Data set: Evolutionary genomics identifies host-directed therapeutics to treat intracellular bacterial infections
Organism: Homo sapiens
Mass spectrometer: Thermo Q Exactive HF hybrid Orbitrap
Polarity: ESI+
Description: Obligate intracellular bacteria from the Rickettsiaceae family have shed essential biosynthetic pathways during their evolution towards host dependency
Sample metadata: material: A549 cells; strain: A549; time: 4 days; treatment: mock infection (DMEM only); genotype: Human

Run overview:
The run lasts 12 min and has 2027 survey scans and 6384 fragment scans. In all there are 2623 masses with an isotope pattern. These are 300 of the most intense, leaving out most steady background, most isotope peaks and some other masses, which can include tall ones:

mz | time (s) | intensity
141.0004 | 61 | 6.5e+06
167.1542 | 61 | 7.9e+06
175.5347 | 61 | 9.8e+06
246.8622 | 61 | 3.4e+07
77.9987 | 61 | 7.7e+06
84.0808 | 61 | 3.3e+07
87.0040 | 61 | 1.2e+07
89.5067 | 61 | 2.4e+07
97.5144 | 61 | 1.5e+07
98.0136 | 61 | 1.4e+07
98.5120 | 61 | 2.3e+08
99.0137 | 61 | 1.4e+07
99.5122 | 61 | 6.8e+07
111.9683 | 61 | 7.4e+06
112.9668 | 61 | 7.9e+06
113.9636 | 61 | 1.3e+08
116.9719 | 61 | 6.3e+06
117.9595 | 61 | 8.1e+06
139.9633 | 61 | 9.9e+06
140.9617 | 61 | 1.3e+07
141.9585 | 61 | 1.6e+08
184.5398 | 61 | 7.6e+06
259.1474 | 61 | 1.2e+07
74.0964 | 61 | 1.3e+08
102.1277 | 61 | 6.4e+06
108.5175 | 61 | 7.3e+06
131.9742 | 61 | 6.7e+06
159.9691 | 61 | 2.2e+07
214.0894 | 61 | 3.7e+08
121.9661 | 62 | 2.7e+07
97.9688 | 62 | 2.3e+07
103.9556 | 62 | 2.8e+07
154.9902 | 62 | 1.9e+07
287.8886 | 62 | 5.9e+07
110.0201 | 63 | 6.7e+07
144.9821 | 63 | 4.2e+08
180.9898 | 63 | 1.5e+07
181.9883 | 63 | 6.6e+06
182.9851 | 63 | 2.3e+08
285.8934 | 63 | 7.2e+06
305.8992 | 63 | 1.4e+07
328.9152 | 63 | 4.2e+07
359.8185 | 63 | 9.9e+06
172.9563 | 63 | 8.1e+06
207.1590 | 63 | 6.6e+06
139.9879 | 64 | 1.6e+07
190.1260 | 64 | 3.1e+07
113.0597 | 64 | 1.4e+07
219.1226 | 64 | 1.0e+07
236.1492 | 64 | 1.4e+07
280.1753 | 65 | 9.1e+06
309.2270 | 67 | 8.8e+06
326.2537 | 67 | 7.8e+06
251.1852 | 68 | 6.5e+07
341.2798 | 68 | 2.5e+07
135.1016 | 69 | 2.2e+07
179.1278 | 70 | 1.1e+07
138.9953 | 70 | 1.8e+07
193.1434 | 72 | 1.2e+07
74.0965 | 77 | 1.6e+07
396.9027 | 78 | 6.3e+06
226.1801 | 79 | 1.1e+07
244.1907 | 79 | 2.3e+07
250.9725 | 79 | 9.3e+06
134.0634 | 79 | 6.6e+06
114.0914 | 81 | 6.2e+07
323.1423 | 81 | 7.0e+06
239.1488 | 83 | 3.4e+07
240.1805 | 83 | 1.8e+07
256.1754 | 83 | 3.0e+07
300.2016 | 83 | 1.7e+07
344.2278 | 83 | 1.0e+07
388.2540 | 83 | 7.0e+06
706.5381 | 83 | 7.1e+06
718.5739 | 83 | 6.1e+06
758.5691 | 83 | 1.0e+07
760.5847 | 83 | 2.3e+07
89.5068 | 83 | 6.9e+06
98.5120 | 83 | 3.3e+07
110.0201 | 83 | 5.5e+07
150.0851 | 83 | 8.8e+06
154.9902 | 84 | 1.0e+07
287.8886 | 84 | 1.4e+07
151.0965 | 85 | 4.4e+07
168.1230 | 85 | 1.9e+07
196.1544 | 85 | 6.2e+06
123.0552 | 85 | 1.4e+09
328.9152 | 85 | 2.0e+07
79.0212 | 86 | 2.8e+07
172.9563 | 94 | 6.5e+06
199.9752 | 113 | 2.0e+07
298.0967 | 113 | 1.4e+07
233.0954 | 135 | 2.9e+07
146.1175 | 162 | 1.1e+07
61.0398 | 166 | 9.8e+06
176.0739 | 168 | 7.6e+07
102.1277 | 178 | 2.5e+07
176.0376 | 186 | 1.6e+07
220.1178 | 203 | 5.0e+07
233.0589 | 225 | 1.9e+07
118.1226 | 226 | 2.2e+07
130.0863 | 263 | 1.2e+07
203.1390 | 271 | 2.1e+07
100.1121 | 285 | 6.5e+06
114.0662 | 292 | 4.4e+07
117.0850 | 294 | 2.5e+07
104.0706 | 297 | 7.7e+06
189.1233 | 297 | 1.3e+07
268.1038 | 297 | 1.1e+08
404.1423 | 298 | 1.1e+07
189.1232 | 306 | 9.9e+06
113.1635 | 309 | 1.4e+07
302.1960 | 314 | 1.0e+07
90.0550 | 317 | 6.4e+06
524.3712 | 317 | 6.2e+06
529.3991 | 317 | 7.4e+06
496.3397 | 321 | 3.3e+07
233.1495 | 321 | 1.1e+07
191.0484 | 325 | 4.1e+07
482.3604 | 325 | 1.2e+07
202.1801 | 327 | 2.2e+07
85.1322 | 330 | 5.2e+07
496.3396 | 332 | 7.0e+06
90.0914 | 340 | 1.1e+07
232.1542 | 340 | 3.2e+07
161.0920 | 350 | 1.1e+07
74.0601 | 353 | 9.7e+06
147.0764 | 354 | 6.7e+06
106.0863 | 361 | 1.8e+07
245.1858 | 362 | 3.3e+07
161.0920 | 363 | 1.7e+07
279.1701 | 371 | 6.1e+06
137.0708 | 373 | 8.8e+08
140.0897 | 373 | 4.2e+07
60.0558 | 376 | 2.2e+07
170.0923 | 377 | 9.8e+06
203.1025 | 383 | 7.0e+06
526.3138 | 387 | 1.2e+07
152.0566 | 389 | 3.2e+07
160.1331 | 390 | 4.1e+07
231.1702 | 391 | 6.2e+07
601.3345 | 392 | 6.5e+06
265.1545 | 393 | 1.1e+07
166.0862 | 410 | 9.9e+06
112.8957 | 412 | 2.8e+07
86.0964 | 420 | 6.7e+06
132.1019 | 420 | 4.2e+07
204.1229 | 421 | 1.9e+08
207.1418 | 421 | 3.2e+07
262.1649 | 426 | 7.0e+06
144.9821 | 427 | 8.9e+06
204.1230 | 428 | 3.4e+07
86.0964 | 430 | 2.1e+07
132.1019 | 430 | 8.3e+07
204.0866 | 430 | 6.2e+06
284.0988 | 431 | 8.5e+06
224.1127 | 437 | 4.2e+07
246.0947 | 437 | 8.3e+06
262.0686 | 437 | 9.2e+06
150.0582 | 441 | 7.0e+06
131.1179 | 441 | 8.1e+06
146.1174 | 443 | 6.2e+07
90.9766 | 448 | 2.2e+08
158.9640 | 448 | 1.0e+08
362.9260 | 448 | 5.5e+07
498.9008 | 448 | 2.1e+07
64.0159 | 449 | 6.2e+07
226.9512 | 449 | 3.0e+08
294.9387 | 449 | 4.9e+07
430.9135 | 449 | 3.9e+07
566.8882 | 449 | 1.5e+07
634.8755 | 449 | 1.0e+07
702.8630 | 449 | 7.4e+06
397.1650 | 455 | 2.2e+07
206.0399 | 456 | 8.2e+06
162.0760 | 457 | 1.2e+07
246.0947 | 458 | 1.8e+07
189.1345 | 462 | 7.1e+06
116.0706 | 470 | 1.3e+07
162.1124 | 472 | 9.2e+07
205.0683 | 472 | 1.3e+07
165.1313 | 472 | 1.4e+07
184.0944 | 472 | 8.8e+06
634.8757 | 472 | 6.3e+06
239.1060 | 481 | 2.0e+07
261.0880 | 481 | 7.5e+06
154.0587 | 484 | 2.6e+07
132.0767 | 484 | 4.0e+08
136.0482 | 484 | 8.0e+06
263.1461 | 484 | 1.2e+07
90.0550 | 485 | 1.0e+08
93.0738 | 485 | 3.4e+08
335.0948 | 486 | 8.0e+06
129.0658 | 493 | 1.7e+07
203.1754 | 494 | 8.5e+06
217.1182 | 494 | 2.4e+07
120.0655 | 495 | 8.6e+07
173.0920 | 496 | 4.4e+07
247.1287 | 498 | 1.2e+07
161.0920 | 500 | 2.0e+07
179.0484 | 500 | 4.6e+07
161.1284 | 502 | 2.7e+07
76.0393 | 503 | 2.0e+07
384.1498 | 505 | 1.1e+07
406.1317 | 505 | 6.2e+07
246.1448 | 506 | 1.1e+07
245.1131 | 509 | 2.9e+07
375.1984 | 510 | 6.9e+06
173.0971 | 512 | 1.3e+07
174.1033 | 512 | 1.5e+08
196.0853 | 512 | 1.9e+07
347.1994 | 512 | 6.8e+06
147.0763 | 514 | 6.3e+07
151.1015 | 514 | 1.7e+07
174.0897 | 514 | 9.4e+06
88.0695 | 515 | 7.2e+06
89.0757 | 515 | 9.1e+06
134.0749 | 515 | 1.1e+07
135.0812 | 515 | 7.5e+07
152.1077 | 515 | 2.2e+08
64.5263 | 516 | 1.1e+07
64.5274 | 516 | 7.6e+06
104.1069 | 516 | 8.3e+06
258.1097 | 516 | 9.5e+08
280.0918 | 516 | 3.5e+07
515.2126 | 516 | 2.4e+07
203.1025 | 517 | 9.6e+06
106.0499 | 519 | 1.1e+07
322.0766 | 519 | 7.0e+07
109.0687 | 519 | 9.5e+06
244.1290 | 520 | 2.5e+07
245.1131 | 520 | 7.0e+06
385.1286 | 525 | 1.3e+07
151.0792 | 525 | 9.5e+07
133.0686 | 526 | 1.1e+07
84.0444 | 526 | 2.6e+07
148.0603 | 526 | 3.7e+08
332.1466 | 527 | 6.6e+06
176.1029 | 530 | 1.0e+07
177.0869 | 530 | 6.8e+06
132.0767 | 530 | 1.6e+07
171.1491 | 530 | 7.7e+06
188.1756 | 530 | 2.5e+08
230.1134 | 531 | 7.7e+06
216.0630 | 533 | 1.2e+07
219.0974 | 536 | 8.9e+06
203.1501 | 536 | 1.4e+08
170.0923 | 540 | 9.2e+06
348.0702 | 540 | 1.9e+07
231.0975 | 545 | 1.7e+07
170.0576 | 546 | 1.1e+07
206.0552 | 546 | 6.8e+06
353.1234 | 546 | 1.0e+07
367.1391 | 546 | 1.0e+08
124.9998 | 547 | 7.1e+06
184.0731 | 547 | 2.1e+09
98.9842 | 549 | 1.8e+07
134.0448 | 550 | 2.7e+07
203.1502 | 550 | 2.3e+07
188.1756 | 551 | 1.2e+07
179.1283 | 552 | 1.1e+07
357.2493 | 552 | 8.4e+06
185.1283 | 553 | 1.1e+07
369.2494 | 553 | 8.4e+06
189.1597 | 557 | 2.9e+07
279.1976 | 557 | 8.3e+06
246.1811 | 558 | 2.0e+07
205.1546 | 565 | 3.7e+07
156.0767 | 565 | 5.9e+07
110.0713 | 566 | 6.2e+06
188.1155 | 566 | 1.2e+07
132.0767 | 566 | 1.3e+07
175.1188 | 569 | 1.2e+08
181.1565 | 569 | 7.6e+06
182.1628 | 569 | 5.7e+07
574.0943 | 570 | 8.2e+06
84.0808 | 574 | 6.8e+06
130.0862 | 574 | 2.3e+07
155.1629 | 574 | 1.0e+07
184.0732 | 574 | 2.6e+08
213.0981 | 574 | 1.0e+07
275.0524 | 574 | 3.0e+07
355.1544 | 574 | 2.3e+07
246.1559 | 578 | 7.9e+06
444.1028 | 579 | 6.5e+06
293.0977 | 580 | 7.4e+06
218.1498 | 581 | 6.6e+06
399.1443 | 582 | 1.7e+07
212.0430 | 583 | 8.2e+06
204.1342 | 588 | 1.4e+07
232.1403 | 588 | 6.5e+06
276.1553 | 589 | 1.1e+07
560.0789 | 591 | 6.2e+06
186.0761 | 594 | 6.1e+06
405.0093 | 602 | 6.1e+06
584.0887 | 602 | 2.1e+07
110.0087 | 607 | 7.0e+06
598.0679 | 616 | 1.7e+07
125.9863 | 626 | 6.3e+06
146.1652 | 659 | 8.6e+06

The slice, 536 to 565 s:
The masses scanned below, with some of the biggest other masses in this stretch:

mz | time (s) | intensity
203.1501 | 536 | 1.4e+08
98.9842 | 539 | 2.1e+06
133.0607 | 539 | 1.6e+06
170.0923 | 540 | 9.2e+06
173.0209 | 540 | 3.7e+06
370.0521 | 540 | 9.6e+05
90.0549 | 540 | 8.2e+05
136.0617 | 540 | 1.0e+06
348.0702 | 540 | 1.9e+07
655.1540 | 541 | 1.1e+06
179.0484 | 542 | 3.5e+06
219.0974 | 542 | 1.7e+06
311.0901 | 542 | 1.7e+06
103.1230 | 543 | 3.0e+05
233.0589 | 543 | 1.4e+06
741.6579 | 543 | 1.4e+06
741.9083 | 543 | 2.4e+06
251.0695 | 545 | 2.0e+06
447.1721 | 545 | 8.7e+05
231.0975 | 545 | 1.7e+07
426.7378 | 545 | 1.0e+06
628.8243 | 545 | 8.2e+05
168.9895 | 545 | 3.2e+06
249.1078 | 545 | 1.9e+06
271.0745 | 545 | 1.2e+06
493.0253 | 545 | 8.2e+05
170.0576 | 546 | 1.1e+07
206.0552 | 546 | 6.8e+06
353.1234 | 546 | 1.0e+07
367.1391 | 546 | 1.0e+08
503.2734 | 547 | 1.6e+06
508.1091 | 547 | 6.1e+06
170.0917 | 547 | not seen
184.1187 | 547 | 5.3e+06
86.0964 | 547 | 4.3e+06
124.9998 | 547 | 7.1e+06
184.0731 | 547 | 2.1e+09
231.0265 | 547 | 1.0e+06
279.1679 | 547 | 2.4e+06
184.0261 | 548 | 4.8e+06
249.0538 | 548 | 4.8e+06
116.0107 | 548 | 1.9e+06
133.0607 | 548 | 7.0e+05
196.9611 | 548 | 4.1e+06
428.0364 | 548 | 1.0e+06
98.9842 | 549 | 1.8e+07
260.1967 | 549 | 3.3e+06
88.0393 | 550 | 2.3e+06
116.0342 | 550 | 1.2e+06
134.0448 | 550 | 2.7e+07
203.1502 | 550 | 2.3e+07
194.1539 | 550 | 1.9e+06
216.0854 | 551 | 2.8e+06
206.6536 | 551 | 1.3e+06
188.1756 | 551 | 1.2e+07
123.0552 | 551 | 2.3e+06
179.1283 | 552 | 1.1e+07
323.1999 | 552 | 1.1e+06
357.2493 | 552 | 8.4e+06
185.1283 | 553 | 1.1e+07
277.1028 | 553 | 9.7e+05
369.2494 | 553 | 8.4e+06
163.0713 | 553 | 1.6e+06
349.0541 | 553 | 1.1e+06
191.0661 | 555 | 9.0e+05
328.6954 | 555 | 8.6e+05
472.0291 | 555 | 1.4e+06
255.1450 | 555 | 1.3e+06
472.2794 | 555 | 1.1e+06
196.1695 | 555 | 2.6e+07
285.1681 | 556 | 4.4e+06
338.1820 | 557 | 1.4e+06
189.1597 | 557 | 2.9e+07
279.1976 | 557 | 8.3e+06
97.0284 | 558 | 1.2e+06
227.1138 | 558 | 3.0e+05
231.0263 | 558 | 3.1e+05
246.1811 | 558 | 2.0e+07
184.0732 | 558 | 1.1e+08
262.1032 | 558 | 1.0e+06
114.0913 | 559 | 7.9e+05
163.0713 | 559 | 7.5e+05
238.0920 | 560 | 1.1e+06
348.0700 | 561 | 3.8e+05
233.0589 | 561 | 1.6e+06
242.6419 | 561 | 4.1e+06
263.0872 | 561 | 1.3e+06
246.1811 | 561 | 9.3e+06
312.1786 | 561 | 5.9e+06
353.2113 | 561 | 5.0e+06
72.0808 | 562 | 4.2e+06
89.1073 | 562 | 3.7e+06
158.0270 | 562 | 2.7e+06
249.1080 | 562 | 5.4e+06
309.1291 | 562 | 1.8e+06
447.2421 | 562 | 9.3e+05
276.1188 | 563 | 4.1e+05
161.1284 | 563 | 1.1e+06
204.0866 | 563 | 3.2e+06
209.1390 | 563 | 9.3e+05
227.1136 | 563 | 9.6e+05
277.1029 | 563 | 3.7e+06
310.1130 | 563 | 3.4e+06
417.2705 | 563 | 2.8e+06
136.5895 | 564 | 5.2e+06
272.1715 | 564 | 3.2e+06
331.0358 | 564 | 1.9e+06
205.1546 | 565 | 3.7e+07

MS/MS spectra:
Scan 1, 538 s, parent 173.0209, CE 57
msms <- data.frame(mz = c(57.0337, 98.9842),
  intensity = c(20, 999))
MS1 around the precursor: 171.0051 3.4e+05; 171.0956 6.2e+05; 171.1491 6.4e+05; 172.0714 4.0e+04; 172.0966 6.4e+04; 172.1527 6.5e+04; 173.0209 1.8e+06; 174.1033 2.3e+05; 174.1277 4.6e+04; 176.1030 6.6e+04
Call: Tentatively Glycerol 3-phosphate, O=P(O)(O)OCC(O)CO (C3H9O6P, [M+H]+). Estimated probability 0.52.
Chance of each structure for C3H9O6P [M+H]+: Glycerol 3-phosphate, O=P(O)(O)OCC(O)CO (0.52); Glycerol 2-phosphate, O=P(O)(O)OC(CO)CO (0.13); something else (0.35)
Fragment ions: m/z 98.9842 H4O4P+

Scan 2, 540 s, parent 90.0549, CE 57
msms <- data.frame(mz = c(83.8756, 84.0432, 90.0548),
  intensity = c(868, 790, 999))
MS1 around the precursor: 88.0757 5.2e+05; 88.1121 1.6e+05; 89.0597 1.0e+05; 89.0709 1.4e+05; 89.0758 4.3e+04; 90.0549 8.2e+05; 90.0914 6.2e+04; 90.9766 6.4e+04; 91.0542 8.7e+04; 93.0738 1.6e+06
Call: Composition C3H8NO2+; not identified further. Possibly formed in the source. Some main peaks are unassigned, so the spectrum may be mixed.

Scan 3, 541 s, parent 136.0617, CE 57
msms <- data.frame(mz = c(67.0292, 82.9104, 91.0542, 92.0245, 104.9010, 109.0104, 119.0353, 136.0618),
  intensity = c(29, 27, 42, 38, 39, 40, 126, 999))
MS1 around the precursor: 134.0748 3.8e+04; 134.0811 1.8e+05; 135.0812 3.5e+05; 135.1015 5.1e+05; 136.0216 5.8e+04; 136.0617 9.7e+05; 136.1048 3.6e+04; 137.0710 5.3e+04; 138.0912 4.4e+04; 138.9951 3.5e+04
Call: Composition C5H6N5+; not identified further. A better scan would help confirm this. Estimated probability 0.98.
Fragment ions: m/z 67.0292 C3H3N2+; m/z 92.0245 C4H2N3+; m/z 119.0353 C5H3N4+; m/z 136.0618 C5H6N5+ (precursor)

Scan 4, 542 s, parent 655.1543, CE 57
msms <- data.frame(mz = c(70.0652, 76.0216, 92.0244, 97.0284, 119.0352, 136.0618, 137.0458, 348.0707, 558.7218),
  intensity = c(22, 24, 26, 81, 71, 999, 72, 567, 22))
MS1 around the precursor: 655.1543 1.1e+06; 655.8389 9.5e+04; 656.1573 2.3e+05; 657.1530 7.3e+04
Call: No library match. Formula: undetermined. Fragments with one fitting formula: 137.0458 C5H5N4O+, 136.0618 C5H6N5+, 119.0352 C5H3N4+, 97.0284 C5H5O2+.

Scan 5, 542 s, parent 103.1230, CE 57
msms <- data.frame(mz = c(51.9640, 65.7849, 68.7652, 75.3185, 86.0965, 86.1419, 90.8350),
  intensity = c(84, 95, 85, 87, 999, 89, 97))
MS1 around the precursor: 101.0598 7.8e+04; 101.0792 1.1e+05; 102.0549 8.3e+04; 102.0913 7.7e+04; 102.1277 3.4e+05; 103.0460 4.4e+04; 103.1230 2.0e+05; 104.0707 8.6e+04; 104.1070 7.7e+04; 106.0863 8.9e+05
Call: Ion C5H15N2+, likely [M+H]+ of C5H14N2; structure open. Estimated probability 0.89. Likely class: Organonitrogen compounds. A better scan would help confirm this.
Chance of each structure for C5H14N2 [M+H]+: Cadaverine, NCCCCCN (0.14); Dimethylaminopropylamine, CN(C)CCCN (0.09); N-Isopropylethylenediamine, CC(C)NCCN (0.07); N'-methyl-N'-propan-2-ylmethanediamine, CC(C)N(C)CN (0.04); 1-N'-propan-2-ylethane-1,1-diamine, CC(C)NC(C)N (0.04); something else (0.62)
Fragment ions: m/z 86.0965 C5H12N+

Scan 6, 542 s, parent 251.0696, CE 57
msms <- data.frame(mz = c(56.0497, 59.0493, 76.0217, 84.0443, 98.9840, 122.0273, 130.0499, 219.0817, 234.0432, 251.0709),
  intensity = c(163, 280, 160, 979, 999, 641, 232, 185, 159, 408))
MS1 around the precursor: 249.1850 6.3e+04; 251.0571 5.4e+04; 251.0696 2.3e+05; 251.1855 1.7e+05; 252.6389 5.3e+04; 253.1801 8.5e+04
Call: Tentatively gamma-Glutamylcysteine, NC(CCC(=O)NC(CS)C(=O)O)C(=O)O (C8H14N2O5S, [M+H]+). Estimated probability 0.62. Likely class: Carboxylic acids and derivatives.
Chance of each structure for C8H14N2O5S [M+H]+: gamma-Glutamylcysteine, NC(CCC(=O)NC(CS)C(=O)O)C(=O)O (0.62); something else (0.38)
Fragment ions: m/z 56.0497 C3H6N+; m/z 59.0493 C3H7O+; m/z 76.0217 C2H6NS+; m/z 84.0443 C4H6NO+; m/z 122.0273 C3H8NO2S+; m/z 130.0499 C5H8NO3+; m/z 234.0432 C8H12NO5S+; m/z 251.0709 C8H15N2O5S+ (precursor)

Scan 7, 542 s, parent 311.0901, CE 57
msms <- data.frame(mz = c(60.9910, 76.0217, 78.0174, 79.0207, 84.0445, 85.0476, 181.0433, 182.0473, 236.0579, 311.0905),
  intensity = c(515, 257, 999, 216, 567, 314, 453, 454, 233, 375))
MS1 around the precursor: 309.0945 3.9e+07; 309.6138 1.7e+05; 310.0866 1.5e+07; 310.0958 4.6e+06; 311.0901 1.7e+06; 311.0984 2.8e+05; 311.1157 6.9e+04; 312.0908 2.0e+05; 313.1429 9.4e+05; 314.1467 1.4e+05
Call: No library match. Formula: undetermined. Neutral losses: C2H5NO2 to 236.0579, C5H7NO3 to 182.0473. Fragments with one fitting formula: 84.0445 C4H6NO+.

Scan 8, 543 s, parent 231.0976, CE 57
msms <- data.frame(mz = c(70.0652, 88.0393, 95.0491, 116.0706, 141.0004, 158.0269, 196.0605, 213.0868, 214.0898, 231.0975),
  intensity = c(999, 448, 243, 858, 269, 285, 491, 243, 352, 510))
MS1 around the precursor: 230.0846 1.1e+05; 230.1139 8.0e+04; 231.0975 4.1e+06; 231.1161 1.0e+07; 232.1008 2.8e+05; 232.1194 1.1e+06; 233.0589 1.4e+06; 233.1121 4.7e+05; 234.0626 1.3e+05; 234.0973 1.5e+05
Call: [M+H]+ of C9H14N2O5; a weak lead is Aspartyl-proline, NC(CC(=O)O)C(=O)N1CCCC1C(=O)O or something close to it. Estimated probability 0.68. The spectrum may be mixed.
Fragment ions: m/z 70.0652 C4H8N+; m/z 88.0393 C3H6NO2+; m/z 95.0491 C6H7O+; m/z 116.0706 C5H10NO2+; m/z 196.0605 C9H10NO4+; m/z 213.0868 C9H13N2O4+; m/z 231.0975 C9H15N2O5+ (precursor)

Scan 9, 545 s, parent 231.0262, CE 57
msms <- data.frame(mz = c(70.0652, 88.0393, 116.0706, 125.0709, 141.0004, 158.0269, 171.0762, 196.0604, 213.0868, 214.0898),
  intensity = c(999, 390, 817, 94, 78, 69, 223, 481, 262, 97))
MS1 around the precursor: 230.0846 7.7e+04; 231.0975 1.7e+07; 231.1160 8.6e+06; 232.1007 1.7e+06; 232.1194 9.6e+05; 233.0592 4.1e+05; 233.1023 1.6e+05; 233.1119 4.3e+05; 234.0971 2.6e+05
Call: Ion formula probably C8H11N2O2S2+. A better scan would help confirm this. The spectrum may be mixed.

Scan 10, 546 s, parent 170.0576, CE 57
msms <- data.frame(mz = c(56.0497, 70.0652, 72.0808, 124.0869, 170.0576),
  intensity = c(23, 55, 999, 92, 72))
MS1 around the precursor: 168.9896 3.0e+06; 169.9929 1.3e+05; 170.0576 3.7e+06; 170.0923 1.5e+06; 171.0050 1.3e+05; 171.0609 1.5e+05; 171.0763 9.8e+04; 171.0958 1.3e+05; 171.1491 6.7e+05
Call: [M+H]+ of C4H12NO4P, probably Demanyl phosphate, CN(C)CCOP(=O)(O)O. Estimated probability 0.80.
Chance of each structure for C4H12NO4P [M+H]+: Demanyl phosphate, CN(C)CCOP(=O)(O)O (0.80); something else (0.20)
Fragment ions: m/z 70.0652 C4H8N+; m/z 72.0808 C4H10N+ from *CCN(C)C; m/z 170.0576 C4H13NO4P+ (precursor)

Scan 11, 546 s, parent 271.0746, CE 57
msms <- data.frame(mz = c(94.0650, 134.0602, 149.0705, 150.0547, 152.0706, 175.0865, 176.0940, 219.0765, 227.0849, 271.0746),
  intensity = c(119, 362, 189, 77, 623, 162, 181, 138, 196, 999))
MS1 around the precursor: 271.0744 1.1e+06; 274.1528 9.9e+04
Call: Tentatively Cc1ncc(CO)c(C2NC(C(=O)O)CS2)c1O (C11H14N2O4S, [M+H]+). Estimated probability 0.55.
Chance of each structure for C11H14N2O4S [M+H]+: Cc1ncc(CO)c(C2NC(C(=O)O)CS2)c1O (0.55); Cc1ncc(CO)c(C=NC(CS)C(=O)O)c1O (in silico) (0.07); something else (0.38)
Fragment ions: m/z 94.0650 C6H8N+; m/z 134.0602 C8H8NO+; m/z 149.0705 C8H9N2O+; m/z 150.0547 C8H8NO2+; m/z 152.0706 C8H10NO2+; m/z 175.0865 C10H11N2O+; m/z 176.0940 C10H12N2O+•; m/z 219.0765 C11H11N2O3+; m/z 227.0849 C10H15N2O2S+; m/z 271.0746 C11H15N2O4S+ (precursor)

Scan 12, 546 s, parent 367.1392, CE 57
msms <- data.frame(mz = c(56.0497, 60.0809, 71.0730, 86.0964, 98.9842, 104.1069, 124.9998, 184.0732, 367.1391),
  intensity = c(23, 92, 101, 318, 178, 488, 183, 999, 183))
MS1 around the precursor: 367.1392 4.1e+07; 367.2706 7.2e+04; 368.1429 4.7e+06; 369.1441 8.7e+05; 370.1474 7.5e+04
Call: Ion formula probably C10H29N2O8P2+. Estimated probability 0.64.
Fragment ions: m/z 60.0809 C3H10N+; m/z 86.0964 C5H12N+; m/z 98.9842 H4O4P+; m/z 104.1069 C5H14NO+; m/z 124.9998 C2H6O4P+; m/z 184.0732 C5H15NO4P+; m/z 367.1391 C10H29N2O8P2+ (precursor)

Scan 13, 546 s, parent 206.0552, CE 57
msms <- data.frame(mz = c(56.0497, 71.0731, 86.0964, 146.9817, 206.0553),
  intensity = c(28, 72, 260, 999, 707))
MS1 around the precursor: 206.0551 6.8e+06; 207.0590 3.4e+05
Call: [M+Na]+ of C5H14NO4P, probably Phosphocholine, C[N+](C)(C)CCOP(=O)([O-])O. Estimated probability 0.89. Likely class: Organic phosphoric acids and derivatives.
Chance of each structure for C5H14NO4P [M+Na]+: Phosphocholine, C[N+](C)(C)CCOP(=O)([O-])O (0.89); something else (0.11)
Fragment ions: m/z 86.0964 C5H12N+; m/z 146.9817 C2H5NaO4P+; m/z 206.0553 C5H14NNaO4P+ (precursor)

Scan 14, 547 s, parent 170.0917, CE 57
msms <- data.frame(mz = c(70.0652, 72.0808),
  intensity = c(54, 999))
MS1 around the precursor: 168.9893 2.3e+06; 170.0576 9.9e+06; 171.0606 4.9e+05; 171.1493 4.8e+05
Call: Ion C7H12N3O2+, likely [M+H]+ of C7H11N3O2; structure open. Estimated probability 0.87.
Chance of each structure for C7H11N3O2 [M+H]+: 1-Methyl-L-histidine, Cn1cnc(CC(N)C(=O)O)c1 (0.22); something else (0.78)
Fragment ions: m/z 70.0652 C4H8N+; m/z 72.0808 C4H10N+

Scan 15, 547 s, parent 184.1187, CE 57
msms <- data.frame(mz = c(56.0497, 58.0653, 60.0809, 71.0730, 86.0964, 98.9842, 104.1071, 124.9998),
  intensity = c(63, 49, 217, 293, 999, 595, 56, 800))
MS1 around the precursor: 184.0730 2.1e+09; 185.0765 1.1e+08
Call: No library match. Formula: undetermined. Fragments with one fitting formula: 104.1071 C5H14NO+, 60.0809 C3H10N+. The spectrum may be mixed.

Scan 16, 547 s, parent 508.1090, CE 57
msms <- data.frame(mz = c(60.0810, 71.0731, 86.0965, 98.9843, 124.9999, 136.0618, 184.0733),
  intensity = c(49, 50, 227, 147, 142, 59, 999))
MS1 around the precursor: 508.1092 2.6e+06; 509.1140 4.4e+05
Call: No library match. Formula: undetermined. Fragments with one fitting formula: 136.0618 C5H6N5+, 86.0965 C5H12N+.

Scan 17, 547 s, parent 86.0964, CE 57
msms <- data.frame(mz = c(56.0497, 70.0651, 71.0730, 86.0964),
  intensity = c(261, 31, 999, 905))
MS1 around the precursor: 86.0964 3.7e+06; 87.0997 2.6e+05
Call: Comes out with scan 13, which has this ion among its fragments, so it may be a piece broken off in the ion source. Without that clue: Ion C5H12N+, likely [M+H]+ of C5H11N; structure open. A better scan would help confirm this. Estimated probability 0.82.
Chance of each structure: diethyl(methanidylidene)azanium, [CH-]=[N+](CC)CC as [M+H]+ (0.11); n,n,n-trimethylethenaminium, C=C[N+](C)(C)C as [M]+ (0.08); 2-ethyl-1-methylaziridine, CCC1CN1C as [M+H]+ (0.05); something else (0.76)
Fragment ions: m/z 56.0497 C3H6N+; m/z 86.0964 C5H12N+ (precursor)

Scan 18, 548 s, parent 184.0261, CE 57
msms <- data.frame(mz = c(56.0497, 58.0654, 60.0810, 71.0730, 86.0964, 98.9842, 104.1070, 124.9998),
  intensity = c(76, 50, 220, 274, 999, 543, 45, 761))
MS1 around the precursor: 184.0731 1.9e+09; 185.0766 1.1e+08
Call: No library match. Formula: undetermined. Fragments with one fitting formula: 60.0810 C3H10N+, 56.0497 C3H6N+. The spectrum may be mixed.

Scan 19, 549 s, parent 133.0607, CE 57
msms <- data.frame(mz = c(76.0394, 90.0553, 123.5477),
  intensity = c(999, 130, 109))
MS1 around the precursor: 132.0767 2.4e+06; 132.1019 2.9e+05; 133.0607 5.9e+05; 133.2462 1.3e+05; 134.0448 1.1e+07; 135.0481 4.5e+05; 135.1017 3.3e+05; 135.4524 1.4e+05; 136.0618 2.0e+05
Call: Composition C4H9N2O3+; not identified further. Estimated probability 1.00.
Fragment ions: m/z 76.0394 C2H6NO2+; m/z 90.0553 C3H8NO2+

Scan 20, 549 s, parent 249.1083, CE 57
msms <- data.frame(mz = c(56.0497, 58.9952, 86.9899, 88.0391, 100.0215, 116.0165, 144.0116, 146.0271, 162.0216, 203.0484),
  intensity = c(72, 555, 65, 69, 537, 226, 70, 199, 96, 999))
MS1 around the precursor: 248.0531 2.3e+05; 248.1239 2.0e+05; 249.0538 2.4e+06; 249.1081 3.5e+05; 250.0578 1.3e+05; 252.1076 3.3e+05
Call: Composition C9H17N2O6+; not identified further. A better scan would help confirm this. Some main peaks are unassigned, so the spectrum may be mixed. The spectrum may be mixed.

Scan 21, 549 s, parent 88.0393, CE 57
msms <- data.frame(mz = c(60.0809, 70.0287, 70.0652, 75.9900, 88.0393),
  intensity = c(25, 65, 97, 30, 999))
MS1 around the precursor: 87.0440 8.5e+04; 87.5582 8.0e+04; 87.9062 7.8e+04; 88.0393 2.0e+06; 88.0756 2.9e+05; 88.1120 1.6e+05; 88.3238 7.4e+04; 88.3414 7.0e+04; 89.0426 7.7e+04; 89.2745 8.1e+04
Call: Composition C3H6NO2+; not identified further. Possibly formed in the source.

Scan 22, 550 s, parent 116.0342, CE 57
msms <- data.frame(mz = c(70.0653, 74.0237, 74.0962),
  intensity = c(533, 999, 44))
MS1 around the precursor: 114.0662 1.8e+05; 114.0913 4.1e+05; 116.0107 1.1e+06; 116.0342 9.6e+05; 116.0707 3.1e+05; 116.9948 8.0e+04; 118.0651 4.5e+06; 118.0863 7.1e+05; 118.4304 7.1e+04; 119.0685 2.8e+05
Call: Composition C4H6NO3+; not identified further. A better scan would help confirm this. Estimated probability 0.97. The spectrum may be mixed.
Fragment ions: m/z 74.0237 C2H4NO2+

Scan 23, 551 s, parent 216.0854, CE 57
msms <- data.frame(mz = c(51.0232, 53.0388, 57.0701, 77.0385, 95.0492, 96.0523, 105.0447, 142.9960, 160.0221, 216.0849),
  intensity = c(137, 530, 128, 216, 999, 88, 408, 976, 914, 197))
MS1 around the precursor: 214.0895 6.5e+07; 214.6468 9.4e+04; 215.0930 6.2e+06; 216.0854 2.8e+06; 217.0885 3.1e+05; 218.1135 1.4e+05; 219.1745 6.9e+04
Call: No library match. Formula: undetermined. Neutral losses: C4H8 to 160.0221. Fragments with one fitting formula: 105.0447 C6H5N2+, 95.0492 C6H7O+, 77.0385 C6H5+, 57.0701 C4H9+, 53.0388 C4H5+, 51.0232 C4H3+.

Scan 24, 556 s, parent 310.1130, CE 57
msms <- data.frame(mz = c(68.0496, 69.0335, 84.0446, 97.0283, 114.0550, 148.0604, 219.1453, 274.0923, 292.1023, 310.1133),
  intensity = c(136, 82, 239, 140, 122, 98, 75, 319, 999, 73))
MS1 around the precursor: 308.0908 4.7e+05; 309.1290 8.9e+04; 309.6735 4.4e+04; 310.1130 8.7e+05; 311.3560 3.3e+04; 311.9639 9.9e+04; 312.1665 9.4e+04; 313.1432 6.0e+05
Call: Ion C11H20NO9+, likely [M+H]+ of C11H19NO9; structure open. Estimated probability 0.81.
Chance of each structure for C11H19NO9 [M+H]+: N-acetylneuraminate, CC(=O)NC1C(O)CC(O)(C(=O)O)OC1C(O)C(O)CO (0.26); O=CCNC1C(O)CC(O)(C(=O)O)OC1C(O)C(O)CO (0.06); NC(CCC(=O)O)C(=O)OCC(O)C(O)C(O)C(O)C=O (0.05); 9-O-acetylneuraminic acid, CC(=O)OCC(O)C(O)C1OC(O)(C(=O)O)CC(O)C1N (0.05); NC(CCC(=O)OC(C=O)C(O)C(O)C(O)CO)C(=O)O (0.03); something else (0.55)
Fragment ions: m/z 68.0496 C4H6N+; m/z 69.0335 C4H5O+; m/z 84.0446 C4H6NO+; m/z 97.0283 C5H5O2+; m/z 114.0550 C5H8NO2+; m/z 148.0604 C5H10NO4+; m/z 274.0923 C11H16NO7+; m/z 292.1023 C11H18NO8+; m/z 310.1133 C11H20NO9+ (precursor)

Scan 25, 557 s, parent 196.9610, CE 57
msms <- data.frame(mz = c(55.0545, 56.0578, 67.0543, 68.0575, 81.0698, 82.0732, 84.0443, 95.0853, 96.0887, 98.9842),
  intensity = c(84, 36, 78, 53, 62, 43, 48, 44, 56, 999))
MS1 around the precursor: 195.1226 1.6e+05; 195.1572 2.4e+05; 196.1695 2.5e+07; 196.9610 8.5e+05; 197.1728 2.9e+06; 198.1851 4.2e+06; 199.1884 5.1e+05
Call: The ion at 98.9842 would be the monomer if this is a proton-bound dimer. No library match. Formula: undetermined. Neutral losses: H3PO4 to 98.9842. The spectrum may be mixed.

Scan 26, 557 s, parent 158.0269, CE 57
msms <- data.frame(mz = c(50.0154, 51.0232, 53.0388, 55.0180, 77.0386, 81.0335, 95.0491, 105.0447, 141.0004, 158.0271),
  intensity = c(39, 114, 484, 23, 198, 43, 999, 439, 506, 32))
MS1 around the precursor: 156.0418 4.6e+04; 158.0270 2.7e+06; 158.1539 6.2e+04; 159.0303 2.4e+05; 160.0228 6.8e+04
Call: C6H7NO2S, seen as [M+H]+. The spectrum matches Benzenesulfonamide, N=S(=O)(O)c1ccccc1 (MSI level 2).
Fragment ions: m/z 51.0232 C4H3+; m/z 53.0388 C4H5+; m/z 55.0180 C3H3O+; m/z 77.0386 C6H5+ phenyl; m/z 81.0335 C5H5O+; m/z 95.0491 C6H7O+; m/z 141.0004 C6H5O2S+; m/z 158.0271 C6H8NO2S+ (precursor)

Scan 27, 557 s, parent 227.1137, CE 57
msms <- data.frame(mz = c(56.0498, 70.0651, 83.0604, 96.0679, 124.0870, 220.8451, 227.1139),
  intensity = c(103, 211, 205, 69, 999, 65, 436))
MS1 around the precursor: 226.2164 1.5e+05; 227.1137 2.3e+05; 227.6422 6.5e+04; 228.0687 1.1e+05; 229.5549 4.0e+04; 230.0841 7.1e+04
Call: Ion C9H15N4O3+, likely [M+H]+ of C9H14N4O3; structure open. Estimated probability 0.85.
Chance of each structure for C9H14N4O3 [M+H]+: CNC(Cc1cnc[nH]1)C(=O)NCC(=O)O (0.13); Cn1cncc1CC(N)C(=O)NCC(=O)O (in silico) (0.05); Cn1cnc(CC(N)C(=O)NCC(=O)O)c1 (in silico) (0.03); something else (0.79)
Fragment ions: m/z 56.0498 C3H6N+; m/z 70.0651 C4H8N+; m/z 83.0604 C4H7N2+; m/z 124.0870 C6H10N3+; m/z 227.1139 C9H15N4O3+ (precursor)

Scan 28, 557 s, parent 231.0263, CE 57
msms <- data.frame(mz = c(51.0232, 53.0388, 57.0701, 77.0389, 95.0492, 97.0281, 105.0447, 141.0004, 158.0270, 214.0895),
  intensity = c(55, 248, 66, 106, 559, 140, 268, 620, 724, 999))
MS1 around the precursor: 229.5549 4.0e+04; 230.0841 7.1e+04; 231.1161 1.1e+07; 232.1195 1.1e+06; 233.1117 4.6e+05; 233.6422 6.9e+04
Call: Ion formula probably C8H11N2O2S2+. Estimated probability 0.83. The spectrum may be mixed.
Fragment ions: m/z 51.0232 C4H3+; m/z 53.0388 C4H5+; m/z 57.0701 C4H9+; m/z 77.0389 C6H5+; m/z 95.0492 C6H7O+; m/z 97.0281 C5H5O2+; m/z 105.0447 C6H5N2+; m/z 141.0004 C6H5O2S+; m/z 158.0270 C6H8NO2S+

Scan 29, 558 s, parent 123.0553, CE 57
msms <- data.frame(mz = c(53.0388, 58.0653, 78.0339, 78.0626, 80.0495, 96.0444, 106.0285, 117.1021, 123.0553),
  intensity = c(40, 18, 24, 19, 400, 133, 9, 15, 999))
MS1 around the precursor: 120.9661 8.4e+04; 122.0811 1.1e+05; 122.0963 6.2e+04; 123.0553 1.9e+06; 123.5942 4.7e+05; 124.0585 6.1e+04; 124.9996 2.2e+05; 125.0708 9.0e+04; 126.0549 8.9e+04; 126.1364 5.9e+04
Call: Nicotinamide, C6H6N2O, [M+H]+, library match (level 2). SMILES c1ccncc1C(N)=O No standard was run, so an isomer is possible.
Fragment ions: m/z 53.0388 C4H5+; m/z 78.0339 C5H4N+; m/z 80.0495 C5H6N+; m/z 96.0444 C5H6NO+; m/z 106.0285 C6H4NO+; m/z 123.0553 C6H7N2O+ (precursor)

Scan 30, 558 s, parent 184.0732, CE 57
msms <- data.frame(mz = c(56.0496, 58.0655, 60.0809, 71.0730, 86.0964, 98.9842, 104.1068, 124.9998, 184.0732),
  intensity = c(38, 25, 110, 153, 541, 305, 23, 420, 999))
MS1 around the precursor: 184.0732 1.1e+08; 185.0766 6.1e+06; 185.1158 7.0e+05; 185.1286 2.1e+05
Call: Composition C5H15NO4P+; not identified further. Estimated probability 1.00.
Fragment ions: m/z 56.0496 C3H6N+; m/z 58.0655 C3H8N+; m/z 60.0809 C3H10N+; m/z 86.0964 C5H12N+; m/z 98.9842 H4O4P+; m/z 104.1068 C5H14NO+; m/z 124.9998 C2H6O4P+; m/z 184.0732 C5H15NO4P+ (precursor)

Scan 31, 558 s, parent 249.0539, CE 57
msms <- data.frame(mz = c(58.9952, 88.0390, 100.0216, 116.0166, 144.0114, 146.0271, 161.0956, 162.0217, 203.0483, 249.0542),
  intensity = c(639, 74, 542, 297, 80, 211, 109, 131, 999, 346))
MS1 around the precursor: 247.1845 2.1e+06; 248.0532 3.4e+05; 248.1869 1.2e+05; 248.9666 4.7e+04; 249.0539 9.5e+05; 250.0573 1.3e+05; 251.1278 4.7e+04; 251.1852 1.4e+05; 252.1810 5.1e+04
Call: Ion C8H13N2O5S+, likely [M+H]+ of C8H12N2O5S; structure open. Estimated probability 0.98.
Chance of each structure for C8H12N2O5S [M+H]+: CC1(C(=O)O)NC(C(=O)NCC(=O)O)CS1 (in silico) (0.17); O=C(O)CNC(=O)C1CSCC(C(=O)O)N1 (in silico) (0.03); something else (0.80)
Fragment ions: m/z 58.9952 C2H3S+; m/z 88.0390 C3H6NO2+; m/z 100.0216 C4H6NS+; m/z 116.0166 C4H6NOS+; m/z 144.0114 C5H6NO2S+; m/z 146.0271 C5H8NO2S+; m/z 162.0217 C5H8NO3S+; m/z 203.0483 C7H11N2O3S+; m/z 249.0542 C8H13N2O5S+ (precursor)

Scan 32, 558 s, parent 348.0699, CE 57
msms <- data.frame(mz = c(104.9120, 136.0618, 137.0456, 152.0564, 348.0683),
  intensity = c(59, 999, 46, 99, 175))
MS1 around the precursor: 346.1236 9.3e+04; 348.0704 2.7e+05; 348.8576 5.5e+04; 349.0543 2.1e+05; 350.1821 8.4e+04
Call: Ion formula probably C10H15N5O7P+. Estimated probability 0.54.
Chance of each structure for C10H14N5O7P [M+H]+: 2'-Adenylic acid, Nc1ncnc2c1ncn2C1OC(CO)C(O)C1OP(=O)(O)O (0.26); something else (0.74)
Fragment ions: m/z 136.0618 C5H6N5+; m/z 137.0456 C5H5N4O+; m/z 152.0564 C5H6N5O+; m/z 348.0683 C10H15N5O7P+ (precursor)

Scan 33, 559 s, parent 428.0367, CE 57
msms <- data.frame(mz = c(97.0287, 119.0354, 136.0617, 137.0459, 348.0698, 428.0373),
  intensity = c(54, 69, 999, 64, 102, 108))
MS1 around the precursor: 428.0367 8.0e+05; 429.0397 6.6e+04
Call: Tentatively Adenosine 5'-diphosphate, Nc1ncnc2c1ncn2C1OC(COP(=O)(O)OP(=O)(O)O)C(O)C1O (C10H15N5O10P2, [M+H]+). Estimated probability 0.69.
Chance of each structure for C10H15N5O10P2 [M+H]+: Adenosine 5'-diphosphate, Nc1ncnc2c1ncn2C1OC(COP(=O)(O)OP(=O)(O)O)C(O)C1O (0.69); Adenosine 3',5'-diphosphate, Nc1ncnc2c1ncn2C1OC(COP(=O)(O)O)C(OP(=O)(O)O)C1O (0.05); something else (0.26)
Fragment ions: m/z 97.0287 C5H5O2+; m/z 119.0354 C5H3N4+; m/z 136.0617 C5H6N5+; m/z 137.0459 C5H5N4O+; m/z 348.0698 C10H15N5O7P+; m/z 428.0373 C10H16N5O10P2+ (precursor)

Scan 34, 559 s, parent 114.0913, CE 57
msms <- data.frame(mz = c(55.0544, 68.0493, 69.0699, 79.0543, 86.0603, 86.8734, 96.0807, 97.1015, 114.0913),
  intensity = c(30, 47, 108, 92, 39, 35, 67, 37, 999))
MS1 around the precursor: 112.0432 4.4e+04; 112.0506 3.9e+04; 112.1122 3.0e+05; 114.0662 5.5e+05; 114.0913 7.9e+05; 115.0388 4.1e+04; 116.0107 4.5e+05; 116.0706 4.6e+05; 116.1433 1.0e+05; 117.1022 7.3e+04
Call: Composition C6H12NO+; not identified further. Estimated probability 1.00.
Fragment ions: m/z 55.0544 C4H7+; m/z 68.0493 C4H6N+; m/z 69.0699 C5H9+; m/z 79.0543 C6H7+; m/z 86.0603 C4H8NO+; m/z 96.0807 C6H10N+; m/z 114.0913 C6H12NO+ (precursor)

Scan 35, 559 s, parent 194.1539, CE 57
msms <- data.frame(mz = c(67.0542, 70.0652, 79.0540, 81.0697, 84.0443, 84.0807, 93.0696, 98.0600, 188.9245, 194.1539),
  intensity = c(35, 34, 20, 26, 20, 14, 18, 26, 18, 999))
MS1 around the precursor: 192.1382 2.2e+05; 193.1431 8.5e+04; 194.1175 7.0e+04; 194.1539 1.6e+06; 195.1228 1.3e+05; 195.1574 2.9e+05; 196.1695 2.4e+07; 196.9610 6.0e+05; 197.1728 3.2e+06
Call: Ion C12H20NO+, likely [M+H]+ of C12H19NO; structure open. Estimated probability 0.83.
Chance of each structure for C12H19NO [M+H]+: 1-azatricyclo[7.3.1.05,13]tridecan-2-one, O=C1CCC2CCCC3CCCN1C32 (0.15); 4-methyl-9-azatricyclo[7.3.0.03,5]dodecan-8-one, CC1C2CCC(=O)N3CCCC3CC12 (0.06); C=CCC1CCCC(=O)N2CCCC12 (0.05); something else (0.74)
Fragment ions: m/z 67.0542 C5H7+; m/z 70.0652 C4H8N+; m/z 79.0540 C6H7+; m/z 81.0697 C6H9+; m/z 84.0443 C4H6NO+; m/z 84.0807 C5H10N+; m/z 93.0696 C7H9+; m/z 98.0600 C5H8NO+; m/z 194.1539 C12H20NO+ (precursor)

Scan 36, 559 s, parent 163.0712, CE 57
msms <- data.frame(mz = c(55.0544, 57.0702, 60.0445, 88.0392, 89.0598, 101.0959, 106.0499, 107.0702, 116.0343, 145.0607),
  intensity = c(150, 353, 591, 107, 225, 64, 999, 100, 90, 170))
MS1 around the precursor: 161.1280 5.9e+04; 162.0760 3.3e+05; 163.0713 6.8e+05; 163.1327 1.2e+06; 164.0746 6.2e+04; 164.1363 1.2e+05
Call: Likely Glycyl-serine, NCC(=O)NC(CO)C(=O)O or a close isomer (C5H10N2O4, [M+H]+). Estimated probability 0.75. Likely class: Carboxylic acids and derivatives. The spectrum may be mixed.
Fragment ions: m/z 55.0544 C4H7+; m/z 57.0702 C4H9+; m/z 60.0445 C2H6NO+; m/z 88.0392 C3H6NO2+; m/z 89.0598 C4H9O2+; m/z 106.0499 C3H8NO3+; m/z 107.0702 C4H11O3+; m/z 116.0343 C4H6NO3+; m/z 145.0607 C5H9N2O3+

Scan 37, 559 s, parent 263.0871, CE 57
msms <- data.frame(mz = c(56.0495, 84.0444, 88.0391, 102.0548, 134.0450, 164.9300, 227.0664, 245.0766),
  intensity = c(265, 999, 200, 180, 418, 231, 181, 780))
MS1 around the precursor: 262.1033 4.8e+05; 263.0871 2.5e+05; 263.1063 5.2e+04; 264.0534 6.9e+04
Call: [M+H]+ of C9H14N2O7; a weak lead is NC(CCC(=O)O)C(=O)NC(CC(=O)O)C(=O)O or something close to it. Estimated probability 0.70. Likely class: Carboxylic acids and derivatives.
Fragment ions: m/z 56.0495 C3H6N+; m/z 84.0444 C4H6NO+; m/z 88.0391 C3H6NO2+; m/z 102.0548 C4H8NO2+; m/z 134.0450 C4H8NO4+; m/z 227.0664 C9H11N2O5+; m/z 245.0766 C9H13N2O6+

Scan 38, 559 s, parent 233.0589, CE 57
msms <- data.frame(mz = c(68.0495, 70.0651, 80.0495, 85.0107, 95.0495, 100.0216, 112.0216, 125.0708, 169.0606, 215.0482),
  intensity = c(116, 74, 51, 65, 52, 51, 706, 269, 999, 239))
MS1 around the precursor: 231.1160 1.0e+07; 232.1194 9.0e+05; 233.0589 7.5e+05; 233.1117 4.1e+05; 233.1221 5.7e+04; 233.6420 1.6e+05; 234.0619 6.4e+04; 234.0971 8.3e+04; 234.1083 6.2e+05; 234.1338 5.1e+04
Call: Composition C8H13N2O4S+; not identified further. Estimated probability 0.99. Likely class: Carboxylic acids and derivatives.
Fragment ions: m/z 68.0495 C4H6N+; m/z 70.0651 C4H8N+; m/z 80.0495 C5H6N+; m/z 85.0107 C4H5S+; m/z 95.0495 C6H7O+; m/z 100.0216 C4H6NS+; m/z 112.0216 C5H6NS+; m/z 125.0708 C6H9N2O+; m/z 169.0606 C7H9N2O3+; m/z 215.0482 C8H11N2O3S+

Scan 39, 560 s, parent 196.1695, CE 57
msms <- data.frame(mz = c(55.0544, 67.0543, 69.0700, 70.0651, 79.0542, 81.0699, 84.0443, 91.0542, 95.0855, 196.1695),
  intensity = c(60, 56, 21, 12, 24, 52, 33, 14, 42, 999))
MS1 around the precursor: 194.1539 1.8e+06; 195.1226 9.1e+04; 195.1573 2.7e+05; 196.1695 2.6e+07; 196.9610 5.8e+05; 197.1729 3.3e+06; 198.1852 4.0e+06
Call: Ion C12H22NO+, likely [M+H]+ of C12H21NO; structure open. Estimated probability 0.74.
Chance of each structure for C12H21NO [M+H]+: 5-[(E)-oct-1-enyl]pyrrolidin-2-one, CCCCCCC=CC1CCC(=O)N1 (0.16); something else (0.84)
Fragment ions: m/z 55.0544 C4H7+; m/z 67.0543 C5H7+; m/z 69.0700 C5H9+; m/z 70.0651 C4H8N+; m/z 79.0542 C6H7+; m/z 81.0699 C6H9+; m/z 84.0443 C4H6NO+; m/z 91.0542 C7H7+; m/z 95.0855 C7H11+; m/z 196.1695 C12H22NO+ (precursor)

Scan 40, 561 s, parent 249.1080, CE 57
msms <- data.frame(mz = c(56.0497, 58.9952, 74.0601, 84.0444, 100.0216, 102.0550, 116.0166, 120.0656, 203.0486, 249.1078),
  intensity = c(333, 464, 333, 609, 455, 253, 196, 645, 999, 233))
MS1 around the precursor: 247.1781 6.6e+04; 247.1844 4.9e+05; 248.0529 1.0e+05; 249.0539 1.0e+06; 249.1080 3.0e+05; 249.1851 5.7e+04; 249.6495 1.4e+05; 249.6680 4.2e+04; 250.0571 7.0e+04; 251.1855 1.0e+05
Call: Composition C9H17N2O6+; not identified further. A better scan would help confirm this. The spectrum may be mixed.

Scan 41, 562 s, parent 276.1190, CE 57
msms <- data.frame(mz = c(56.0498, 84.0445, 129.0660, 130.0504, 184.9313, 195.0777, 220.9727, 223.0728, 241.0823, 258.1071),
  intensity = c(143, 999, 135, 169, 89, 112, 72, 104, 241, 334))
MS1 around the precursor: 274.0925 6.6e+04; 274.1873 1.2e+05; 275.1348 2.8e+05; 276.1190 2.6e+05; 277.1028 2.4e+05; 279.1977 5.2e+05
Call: Ion C10H18N3O6+, likely [M+H]+ of C10H17N3O6; structure open. Estimated probability 0.95.
Chance of each structure for C10H17N3O6 [M+H]+: Gln-Glu, NC(=O)CCC(N)C(=O)NC(CCC(=O)O)C(=O)O (0.07); Glu-Gln, NC(=O)CCC(NC(=O)C(N)CCC(=O)O)C(=O)O (0.07); gamma-Glutamylglutamine, NC(=O)CCC(NC(=O)CCC(N)C(=O)O)C(=O)O (0.06); something else (0.80)
Fragment ions: m/z 56.0498 C3H6N+; m/z 84.0445 C4H6NO+; m/z 129.0660 C5H9N2O2+; m/z 130.0504 C5H8NO3+; m/z 241.0823 C10H13N2O5+

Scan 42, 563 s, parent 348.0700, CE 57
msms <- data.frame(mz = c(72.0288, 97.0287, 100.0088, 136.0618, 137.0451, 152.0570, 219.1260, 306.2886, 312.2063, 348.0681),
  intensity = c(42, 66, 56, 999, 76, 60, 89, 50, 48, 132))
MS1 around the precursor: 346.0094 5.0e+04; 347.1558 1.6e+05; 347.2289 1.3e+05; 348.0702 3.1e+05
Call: [M+H]+ of C10H14N5O7P; a weak lead is adenosine 5'-monophosphate, Nc1ncnc2c1ncn2C1OC(COP(=O)(O)O)C(O)C1O or something close to it. Estimated probability 0.53.
Chance of each structure for C10H14N5O7P [M+H]+: adenosine 5'-monophosphate, Nc1ncnc2c1ncn2C1OC(COP(=O)(O)O)C(O)C1O (0.48); 2'-Adenylic acid, Nc1ncnc2c1ncn2C1OC(CO)C(O)C1OP(=O)(O)O (0.10); N=c1ncn(C2OC(COP(=O)(O)O)C(O)C2O)c2nc[nH]c12 (0.05); Alpha-adenosine monophosphate, Nc1ncnc2ncn(C3OC(COP(=O)(O)O)C(O)C3O)c12 (0.04); 9-(5-O-phosphono-ribofuranosyl)-9H-purin-2-amine, Nc1ncc2ncn(C3OC(COP(=O)(O)O)C(O)C3O)c2n1 (0.04); something else (0.29)
Fragment ions: m/z 97.0287 C5H5O2+; m/z 136.0618 C5H6N5+; m/z 152.0570 C5H6N5O+; m/z 348.0681 C10H15N5O7P+ (precursor)

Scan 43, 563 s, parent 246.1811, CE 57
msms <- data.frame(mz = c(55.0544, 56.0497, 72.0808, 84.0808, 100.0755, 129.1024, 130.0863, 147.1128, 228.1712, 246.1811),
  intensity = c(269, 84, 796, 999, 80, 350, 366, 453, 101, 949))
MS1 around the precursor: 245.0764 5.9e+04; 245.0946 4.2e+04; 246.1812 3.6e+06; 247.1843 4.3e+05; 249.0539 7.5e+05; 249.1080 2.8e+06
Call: [M+H]+ of C11H23N3O3; a weak lead is Valyllysine, CC(C)C(N)C(=O)NC(CCCCN)C(=O)O or something close to it. Estimated probability 0.61.
Fragment ions: m/z 55.0544 C4H7+; m/z 56.0497 C3H6N+; m/z 72.0808 C4H10N+; m/z 84.0808 C5H10N+; m/z 100.0755 C5H10NO+; m/z 129.1024 C6H13N2O+; m/z 130.0863 C6H12NO2+; m/z 147.1128 C6H15N2O2+; m/z 228.1712 C11H22N3O2+; m/z 246.1811 C11H24N3O3+ (precursor)

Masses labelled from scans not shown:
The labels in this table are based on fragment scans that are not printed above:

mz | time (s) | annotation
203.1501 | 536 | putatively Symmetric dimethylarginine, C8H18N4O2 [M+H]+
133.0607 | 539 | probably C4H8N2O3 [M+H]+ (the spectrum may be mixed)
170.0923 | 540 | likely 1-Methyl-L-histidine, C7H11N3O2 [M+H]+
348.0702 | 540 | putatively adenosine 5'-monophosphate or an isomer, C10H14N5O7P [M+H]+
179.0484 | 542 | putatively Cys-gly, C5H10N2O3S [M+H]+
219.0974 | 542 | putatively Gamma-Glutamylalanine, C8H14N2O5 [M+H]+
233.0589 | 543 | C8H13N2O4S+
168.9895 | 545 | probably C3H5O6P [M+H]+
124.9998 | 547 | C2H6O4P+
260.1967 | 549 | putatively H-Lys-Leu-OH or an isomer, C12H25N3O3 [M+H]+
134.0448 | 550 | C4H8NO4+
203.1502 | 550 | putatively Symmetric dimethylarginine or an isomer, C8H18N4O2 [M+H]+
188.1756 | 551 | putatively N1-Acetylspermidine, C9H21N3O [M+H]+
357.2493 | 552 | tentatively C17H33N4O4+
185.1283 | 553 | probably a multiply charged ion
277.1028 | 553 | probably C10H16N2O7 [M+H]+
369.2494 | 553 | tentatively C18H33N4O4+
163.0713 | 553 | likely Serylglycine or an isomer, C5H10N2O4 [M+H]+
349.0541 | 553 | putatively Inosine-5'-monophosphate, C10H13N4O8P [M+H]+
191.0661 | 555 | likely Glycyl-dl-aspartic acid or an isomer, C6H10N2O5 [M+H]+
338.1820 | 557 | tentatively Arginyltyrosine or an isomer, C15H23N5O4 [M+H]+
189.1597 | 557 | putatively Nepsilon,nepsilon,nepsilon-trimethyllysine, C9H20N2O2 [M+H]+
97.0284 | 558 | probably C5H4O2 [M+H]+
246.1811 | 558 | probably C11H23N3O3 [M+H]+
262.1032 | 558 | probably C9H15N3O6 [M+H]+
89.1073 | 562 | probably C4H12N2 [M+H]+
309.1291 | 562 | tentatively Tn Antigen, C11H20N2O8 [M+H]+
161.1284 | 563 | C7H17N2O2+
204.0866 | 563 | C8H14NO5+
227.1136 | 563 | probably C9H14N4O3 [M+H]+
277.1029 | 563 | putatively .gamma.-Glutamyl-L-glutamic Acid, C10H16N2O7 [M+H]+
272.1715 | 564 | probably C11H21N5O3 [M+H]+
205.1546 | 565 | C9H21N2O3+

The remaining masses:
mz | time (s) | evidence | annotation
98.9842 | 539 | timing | probably an in-source fragment of the molecule that gives 173.0209 (tentatively Glycerol 3-phosphate)
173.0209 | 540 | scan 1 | tentatively Glycerol 3-phosphate, C3H9O6P [M+H]+
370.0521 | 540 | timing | probably [M+Na]+ of the molecule that gives 348.0702 (putatively adenosine 5'-monophosphate or an isomer)
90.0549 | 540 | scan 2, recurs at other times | probably C3H8NO2+ (the spectrum may be mixed) (perhaps background, or a peak's tail)
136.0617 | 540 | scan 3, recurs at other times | probably C5H6N5+ (perhaps background, or a peak's tail)
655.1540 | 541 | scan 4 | unassigned
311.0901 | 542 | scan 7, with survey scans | probably an isotope peak of 308.0908
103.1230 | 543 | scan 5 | probably C5H14N2 [M+H]+
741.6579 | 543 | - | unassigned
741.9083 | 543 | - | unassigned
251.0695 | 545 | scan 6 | tentatively gamma-Glutamylcysteine, C8H14N2O5S [M+H]+
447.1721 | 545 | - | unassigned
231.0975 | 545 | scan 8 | tentatively Aspartyl-proline or an isomer, C9H14N2O5 [M+H]+ (the spectrum may be mixed)
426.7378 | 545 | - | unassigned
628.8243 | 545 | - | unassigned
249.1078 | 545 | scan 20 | probably C9H17N2O6+ (the spectrum may be mixed)
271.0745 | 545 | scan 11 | tentatively Cc1ncc(CO)c(C2NC(C(=O)O)CS2)c1O, C11H14N2O4S [M+H]+
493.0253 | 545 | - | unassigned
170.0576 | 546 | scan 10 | likely Demanyl phosphate, C4H12NO4P [M+H]+
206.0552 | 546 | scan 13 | likely Phosphocholine, C5H14NO4P [M+Na]+
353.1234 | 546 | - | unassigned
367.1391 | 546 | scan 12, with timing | probably [2M+H]+ of the molecule that gives 206.0552 (likely Phosphocholine)
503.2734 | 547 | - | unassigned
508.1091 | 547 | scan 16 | unassigned
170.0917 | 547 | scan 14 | probably C7H11N3O2 [M+H]+ (not in the survey scan, so doubtful)
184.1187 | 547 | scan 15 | unassigned
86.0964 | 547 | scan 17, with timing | C5H12N+, probably an in-source fragment of the molecule that gives 206.0552 (likely Phosphocholine)
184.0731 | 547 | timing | probably [M+H]+ of the molecule that gives 206.0552 (likely Phosphocholine)
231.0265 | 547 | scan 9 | tentatively C8H11N2O2S2+ (the spectrum may be mixed)
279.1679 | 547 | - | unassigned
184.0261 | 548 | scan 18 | unassigned
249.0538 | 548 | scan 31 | probably C8H12N2O5S [M+H]+
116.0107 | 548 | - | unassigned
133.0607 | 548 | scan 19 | C4H9N2O3+
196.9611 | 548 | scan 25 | unassigned
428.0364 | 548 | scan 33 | tentatively Adenosine 5'-diphosphate, C10H15N5O10P2 [M+H]+
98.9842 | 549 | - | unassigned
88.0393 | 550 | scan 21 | probably C3H6NO2+
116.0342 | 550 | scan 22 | probably C4H6NO3+ (the spectrum may be mixed)
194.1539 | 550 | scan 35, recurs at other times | probably C12H19NO [M+H]+ (perhaps background, or a peak's tail)
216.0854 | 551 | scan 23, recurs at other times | unassigned (perhaps background, or a peak's tail)
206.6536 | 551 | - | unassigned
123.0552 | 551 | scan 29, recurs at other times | putatively Nicotinamide, C6H6N2O [M+H]+ (perhaps background, or a peak's tail)
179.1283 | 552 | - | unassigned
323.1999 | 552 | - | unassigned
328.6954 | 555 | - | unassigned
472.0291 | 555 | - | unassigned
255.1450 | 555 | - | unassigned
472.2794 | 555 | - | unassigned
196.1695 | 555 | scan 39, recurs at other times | probably C12H21NO [M+H]+ (perhaps background, or a peak's tail)
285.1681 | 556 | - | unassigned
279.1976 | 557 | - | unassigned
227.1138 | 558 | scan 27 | probably C9H14N4O3 [M+H]+
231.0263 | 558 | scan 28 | tentatively C8H11N2O2S2+ (the spectrum may be mixed)
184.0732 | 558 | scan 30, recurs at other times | C5H15NO4P+ (perhaps background, or a peak's tail)
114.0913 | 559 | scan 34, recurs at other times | C6H12NO+ (perhaps background, or a peak's tail)
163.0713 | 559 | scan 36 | likely Glycyl-serine or an isomer, C5H10N2O4 [M+H]+ (the spectrum may be mixed)
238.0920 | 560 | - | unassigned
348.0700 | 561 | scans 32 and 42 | tentatively adenosine 5'-monophosphate or an isomer, C10H14N5O7P [M+H]+
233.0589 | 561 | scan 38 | C8H13N2O4S+
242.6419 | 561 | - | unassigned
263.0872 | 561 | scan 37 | tentatively NC(CCC(=O)O)C(=O)NC(CC(=O)O)C(=O)O or an isomer, C9H14N2O7 [M+H]+
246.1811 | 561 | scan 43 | tentatively Valyllysine or an isomer, C11H23N3O3 [M+H]+
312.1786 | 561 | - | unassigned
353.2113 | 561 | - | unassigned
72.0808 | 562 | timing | probably an in-source fragment of the molecule that gives 246.1811 (tentatively Valyllysine or an isomer)
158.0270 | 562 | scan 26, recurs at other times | putatively Benzenesulfonamide, C6H7NO2S [M+H]+ (perhaps background, or a peak's tail)
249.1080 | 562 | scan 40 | probably C9H17N2O6+ (the spectrum may be mixed)
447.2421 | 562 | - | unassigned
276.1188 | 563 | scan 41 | probably C10H17N3O6 [M+H]+
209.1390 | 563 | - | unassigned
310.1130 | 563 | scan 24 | probably C11H19NO9 [M+H]+
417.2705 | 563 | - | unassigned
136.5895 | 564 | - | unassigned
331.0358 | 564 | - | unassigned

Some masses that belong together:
- At 540 s, 2 masses probably come from one molecule, tentatively Glycerol 3-phosphate (C3H9O6P): 173.0209 [M+H]+ and 98.9842 fragment.
- At 540 s, 2 masses probably come from one molecule, putatively adenosine 5'-monophosphate or an isomer (C10H14N5O7P): 348.0702 [M+H]+ and 370.0521 [M+Na]+.
- At 546 s, 4 masses probably come from one molecule, likely Phosphocholine (C5H14NO4P): 206.0552 [M+Na]+, 184.0731 [M+H]+, 367.1391 [2M+H]+ and 86.0964 fragment.
- At 561 s, 2 masses probably come from one molecule, tentatively Valyllysine or an isomer (C11H23N3O3): 246.1811 [M+H]+ and 72.0808 fragment.